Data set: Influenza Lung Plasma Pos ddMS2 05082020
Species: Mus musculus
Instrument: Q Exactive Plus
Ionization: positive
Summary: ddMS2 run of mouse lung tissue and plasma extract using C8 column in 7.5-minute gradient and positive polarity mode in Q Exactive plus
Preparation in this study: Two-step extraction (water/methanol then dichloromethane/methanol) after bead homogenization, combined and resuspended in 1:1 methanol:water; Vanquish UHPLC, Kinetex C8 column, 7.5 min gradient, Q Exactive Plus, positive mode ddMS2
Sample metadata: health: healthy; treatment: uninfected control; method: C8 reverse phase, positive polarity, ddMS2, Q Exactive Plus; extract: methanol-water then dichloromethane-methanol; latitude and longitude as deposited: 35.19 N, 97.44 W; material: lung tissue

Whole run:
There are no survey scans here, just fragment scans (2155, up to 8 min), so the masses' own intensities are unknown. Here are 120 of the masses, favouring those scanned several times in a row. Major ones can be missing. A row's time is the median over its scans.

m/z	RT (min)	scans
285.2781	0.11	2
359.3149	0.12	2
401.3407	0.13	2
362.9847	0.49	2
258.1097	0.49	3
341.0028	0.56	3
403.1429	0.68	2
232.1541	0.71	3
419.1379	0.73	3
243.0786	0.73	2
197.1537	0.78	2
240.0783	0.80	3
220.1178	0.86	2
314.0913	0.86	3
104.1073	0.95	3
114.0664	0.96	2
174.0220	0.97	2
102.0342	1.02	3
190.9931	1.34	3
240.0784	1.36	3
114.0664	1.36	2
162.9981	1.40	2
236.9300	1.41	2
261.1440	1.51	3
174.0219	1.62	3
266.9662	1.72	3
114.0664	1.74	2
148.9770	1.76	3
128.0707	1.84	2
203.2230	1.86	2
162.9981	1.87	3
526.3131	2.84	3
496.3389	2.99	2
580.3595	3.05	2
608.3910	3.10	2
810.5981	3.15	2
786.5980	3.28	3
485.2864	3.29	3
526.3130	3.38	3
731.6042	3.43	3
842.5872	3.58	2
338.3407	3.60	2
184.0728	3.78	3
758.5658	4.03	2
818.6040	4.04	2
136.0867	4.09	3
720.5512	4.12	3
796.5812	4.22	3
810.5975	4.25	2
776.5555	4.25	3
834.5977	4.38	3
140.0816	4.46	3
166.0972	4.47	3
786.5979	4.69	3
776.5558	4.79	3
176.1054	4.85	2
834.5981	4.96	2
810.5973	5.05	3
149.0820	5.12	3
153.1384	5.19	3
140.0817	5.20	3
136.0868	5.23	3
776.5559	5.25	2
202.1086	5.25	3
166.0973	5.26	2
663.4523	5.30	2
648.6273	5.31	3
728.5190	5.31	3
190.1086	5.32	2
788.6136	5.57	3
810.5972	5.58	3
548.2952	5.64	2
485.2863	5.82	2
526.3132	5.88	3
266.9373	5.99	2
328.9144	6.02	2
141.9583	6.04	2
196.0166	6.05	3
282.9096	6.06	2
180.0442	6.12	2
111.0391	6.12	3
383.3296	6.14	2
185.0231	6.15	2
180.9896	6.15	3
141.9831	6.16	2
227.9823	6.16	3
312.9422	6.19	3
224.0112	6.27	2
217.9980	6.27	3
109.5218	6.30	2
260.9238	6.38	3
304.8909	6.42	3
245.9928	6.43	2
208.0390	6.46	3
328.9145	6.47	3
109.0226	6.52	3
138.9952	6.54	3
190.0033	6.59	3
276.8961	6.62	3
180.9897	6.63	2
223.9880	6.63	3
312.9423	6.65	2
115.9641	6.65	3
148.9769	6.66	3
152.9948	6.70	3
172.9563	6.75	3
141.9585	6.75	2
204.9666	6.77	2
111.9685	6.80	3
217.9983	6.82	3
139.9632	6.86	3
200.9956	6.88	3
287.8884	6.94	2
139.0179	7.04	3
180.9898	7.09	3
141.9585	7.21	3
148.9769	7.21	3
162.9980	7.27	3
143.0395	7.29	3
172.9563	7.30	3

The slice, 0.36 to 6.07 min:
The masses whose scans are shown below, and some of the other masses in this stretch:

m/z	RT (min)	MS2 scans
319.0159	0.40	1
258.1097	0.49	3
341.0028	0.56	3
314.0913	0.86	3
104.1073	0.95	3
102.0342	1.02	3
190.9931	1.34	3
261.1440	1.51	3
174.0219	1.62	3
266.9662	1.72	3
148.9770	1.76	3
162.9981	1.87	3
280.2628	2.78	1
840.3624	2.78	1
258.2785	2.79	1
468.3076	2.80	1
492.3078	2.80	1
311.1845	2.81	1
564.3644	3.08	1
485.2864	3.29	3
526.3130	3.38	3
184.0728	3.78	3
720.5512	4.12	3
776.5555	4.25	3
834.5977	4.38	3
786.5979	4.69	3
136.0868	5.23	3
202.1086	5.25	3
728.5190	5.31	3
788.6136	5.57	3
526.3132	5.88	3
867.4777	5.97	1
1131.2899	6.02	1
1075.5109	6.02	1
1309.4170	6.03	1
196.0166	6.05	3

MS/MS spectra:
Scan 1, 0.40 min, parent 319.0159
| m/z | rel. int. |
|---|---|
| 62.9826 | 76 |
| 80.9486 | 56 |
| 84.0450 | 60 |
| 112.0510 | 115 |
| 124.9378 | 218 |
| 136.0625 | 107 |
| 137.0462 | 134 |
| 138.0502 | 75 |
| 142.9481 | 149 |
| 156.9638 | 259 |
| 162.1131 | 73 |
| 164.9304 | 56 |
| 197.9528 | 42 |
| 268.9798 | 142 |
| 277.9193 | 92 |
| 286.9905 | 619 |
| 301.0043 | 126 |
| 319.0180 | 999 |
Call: Reads as inorganic or metal-containing ion. Estimated probability 0.80.

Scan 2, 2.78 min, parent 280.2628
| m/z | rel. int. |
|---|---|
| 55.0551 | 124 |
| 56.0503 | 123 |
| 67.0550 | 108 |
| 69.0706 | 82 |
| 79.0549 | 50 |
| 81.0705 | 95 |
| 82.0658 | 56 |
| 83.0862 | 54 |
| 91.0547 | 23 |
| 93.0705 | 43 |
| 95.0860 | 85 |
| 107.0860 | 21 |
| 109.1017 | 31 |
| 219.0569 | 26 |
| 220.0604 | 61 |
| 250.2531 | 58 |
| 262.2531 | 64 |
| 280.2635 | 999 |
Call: Fragments: 95.0860 C7H11+, 81.0705 C6H9+, 69.0706 C5H9+, 67.0550 C5H7+, 56.0503 C3H6N+, 55.0551 C4H7+. Ion formula C18H34NO+; adduct and structure open. Estimated probability 0.99.

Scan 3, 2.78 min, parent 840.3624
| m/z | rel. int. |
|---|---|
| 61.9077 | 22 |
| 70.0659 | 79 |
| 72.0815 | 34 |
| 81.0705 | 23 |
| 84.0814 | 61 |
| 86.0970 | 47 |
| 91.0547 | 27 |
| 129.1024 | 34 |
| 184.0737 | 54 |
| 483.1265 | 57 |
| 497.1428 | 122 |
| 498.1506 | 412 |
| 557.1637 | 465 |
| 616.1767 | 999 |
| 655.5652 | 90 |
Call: By mass alone: 84.0814 C5H10N+, 70.0659 C4H8N+.

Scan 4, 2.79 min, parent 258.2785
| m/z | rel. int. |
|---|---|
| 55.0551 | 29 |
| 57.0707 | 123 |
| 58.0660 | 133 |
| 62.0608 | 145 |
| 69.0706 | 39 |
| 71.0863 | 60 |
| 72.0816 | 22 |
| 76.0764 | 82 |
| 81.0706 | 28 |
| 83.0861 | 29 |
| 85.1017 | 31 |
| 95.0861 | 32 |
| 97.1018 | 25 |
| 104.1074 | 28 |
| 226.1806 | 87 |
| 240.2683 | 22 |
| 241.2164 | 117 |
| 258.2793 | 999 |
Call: Assigned ions: 76.0764 C3H10NO+, 71.0863 C5H11+, 69.0706 C5H9+, 62.0608 C2H8NO+, 58.0660 C3H8N+, 57.0707 C4H9+. Ion formula C16H36NO+; adduct and structure open. Estimated probability 0.98.

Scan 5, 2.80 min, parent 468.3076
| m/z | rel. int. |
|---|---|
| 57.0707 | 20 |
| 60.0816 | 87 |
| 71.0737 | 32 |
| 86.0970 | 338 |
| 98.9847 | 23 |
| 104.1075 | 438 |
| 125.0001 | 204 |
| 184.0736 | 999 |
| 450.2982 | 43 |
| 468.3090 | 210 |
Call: Assigned ions: 184.0736 C5H15NO4P+, 104.1075 C5H14NO+. Lipid: LPC 14:0 (C22H46NO7P, [M+H]+).

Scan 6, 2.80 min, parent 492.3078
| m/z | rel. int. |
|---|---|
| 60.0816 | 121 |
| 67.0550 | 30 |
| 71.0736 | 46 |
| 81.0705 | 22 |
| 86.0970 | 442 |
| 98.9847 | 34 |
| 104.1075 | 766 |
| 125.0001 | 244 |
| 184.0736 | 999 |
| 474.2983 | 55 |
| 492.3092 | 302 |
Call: Peaks explained: 474.2983 C24H45NO6P+, 184.0736 C5H15NO4P+, 125.0001 C2H6O4P+, 104.1075 C5H14NO+, 86.0970 C5H12N+, 60.0816 C3H10N+. [M+H]+ of LPC 16:2, C24H46NO7P (rule-based lipid annotation).

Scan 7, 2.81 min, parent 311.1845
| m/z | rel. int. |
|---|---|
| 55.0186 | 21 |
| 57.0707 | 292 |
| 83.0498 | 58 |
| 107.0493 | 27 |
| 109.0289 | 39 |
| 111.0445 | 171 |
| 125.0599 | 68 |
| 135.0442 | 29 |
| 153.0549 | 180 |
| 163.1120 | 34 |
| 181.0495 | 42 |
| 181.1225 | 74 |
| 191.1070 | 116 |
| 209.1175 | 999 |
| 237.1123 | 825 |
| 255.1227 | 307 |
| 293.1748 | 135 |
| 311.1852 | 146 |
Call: Assigned product ions: 255.1227 C13H19O5+, 237.1123 C13H17O4+, 209.1175 C12H17O3+, 153.0549 C8H9O3+, 111.0445 C6H7O2+, 57.0707 C4H9+. Ion formula C17H27O5+; adduct and structure open. Estimated probability 0.99.

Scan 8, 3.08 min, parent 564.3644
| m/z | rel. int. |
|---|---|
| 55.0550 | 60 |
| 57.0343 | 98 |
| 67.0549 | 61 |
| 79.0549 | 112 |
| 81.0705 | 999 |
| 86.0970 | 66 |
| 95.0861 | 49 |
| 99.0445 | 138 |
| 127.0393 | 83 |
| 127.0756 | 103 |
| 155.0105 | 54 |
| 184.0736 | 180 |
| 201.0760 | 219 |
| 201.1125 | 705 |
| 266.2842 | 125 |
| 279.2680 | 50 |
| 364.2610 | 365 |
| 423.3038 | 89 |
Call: Peaks explained: 201.1125 C10H17O4+, 81.0705 C6H9+. Probably PE 23:1, C28H54NO8P, as [M+H]+. Estimated probability 0.89.

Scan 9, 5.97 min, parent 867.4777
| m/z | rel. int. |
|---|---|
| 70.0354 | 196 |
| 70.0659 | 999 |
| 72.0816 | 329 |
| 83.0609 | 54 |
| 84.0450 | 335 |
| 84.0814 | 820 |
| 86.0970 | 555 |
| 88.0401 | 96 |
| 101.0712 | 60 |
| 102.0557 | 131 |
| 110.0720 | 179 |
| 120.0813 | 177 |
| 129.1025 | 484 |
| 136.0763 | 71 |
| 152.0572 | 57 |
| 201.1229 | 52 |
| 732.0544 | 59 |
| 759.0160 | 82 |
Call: By mass alone: 86.0970 C5H12N+, 84.0814 C5H10N+, 84.0450 C4H6NO+, 72.0816 C4H10N+, 70.0659 C4H8N+. Possible markers: 86.0970 (leucine or isoleucine immonium), 84.0814 (lysine or pipecolate immonium), 84.0450 (glutamate or glutamine fragment).

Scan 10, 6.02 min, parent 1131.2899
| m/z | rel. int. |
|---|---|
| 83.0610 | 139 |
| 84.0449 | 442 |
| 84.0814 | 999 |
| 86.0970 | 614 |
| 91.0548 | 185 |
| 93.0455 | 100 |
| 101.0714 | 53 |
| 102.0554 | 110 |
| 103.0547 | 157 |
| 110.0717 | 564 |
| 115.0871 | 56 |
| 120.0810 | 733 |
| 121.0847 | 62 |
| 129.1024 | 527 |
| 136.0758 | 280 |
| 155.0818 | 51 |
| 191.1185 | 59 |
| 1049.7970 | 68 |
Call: By mass alone: 120.0810 C8H10N+, 110.0717 C5H8N3+, 86.0970 C5H12N+, 84.0814 C5H10N+, 84.0449 C4H6NO+. Possible markers: 120.0810 (phenylalanine immonium), 110.0717 (histidine immonium), 86.0970 (leucine or isoleucine immonium).

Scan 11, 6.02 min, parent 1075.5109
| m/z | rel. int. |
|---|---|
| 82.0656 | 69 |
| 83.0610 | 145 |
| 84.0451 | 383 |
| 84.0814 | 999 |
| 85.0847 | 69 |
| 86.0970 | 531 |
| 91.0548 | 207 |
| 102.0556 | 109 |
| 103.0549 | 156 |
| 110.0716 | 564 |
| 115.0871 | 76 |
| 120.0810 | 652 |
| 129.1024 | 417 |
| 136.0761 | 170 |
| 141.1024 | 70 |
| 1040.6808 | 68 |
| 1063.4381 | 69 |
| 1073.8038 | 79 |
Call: Peaks explained: 120.0810 C8H10N+, 110.0716 C5H8N3+, 86.0970 C5H12N+, 84.0814 C5H10N+. Best ion formula, uncertain: C57H71N8O13+. Estimated probability 0.54.

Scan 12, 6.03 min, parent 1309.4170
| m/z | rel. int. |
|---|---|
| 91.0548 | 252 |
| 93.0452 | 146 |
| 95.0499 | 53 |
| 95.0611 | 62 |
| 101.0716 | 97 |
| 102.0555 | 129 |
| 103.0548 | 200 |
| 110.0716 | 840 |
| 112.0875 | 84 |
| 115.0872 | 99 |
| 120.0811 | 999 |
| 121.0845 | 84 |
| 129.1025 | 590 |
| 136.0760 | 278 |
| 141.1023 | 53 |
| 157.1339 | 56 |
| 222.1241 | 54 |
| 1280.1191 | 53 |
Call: By mass alone: 120.0811 C8H10N+, 110.0716 C5H8N3+, 103.0548 C8H7+, 93.0452 C5H5N2+, 91.0548 C7H7+. Possible markers: 120.0811 (phenylalanine immonium), 110.0716 (histidine immonium), 91.0548 (benzyl or tropylium).

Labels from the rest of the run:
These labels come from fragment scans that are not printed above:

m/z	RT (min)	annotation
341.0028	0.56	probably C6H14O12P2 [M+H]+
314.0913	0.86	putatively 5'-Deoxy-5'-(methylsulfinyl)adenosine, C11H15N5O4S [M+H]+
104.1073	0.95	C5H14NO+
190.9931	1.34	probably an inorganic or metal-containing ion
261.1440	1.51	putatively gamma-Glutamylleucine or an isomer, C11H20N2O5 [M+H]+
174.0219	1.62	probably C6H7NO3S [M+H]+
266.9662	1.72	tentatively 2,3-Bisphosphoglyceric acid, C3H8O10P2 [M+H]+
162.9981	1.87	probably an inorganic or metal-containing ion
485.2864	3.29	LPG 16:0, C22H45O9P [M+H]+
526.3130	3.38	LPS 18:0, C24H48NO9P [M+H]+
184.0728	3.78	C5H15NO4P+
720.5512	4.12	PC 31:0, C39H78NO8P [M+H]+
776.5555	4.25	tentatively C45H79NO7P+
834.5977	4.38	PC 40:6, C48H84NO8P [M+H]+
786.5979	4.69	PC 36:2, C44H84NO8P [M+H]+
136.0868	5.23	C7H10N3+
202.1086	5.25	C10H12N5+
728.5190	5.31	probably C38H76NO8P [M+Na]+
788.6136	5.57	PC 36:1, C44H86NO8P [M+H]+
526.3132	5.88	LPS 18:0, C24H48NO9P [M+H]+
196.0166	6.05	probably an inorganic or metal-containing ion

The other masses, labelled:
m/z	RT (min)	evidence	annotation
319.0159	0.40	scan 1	probably an inorganic or metal-containing ion
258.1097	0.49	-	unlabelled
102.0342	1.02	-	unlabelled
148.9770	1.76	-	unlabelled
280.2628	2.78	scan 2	C18H34NO+
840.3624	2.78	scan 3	unlabelled
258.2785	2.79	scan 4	C16H36NO+
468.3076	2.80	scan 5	LPC 14:0, C22H46NO7P [M+H]+
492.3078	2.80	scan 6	LPC 16:2, C24H46NO7P [M+H]+
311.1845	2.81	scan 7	C17H27O5+
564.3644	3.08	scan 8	likely PE 23:1, C28H54NO8P [M+H]+
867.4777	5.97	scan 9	unlabelled
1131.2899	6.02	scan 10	unlabelled
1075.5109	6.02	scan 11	tentatively C57H71N8O13+
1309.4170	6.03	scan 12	unlabelled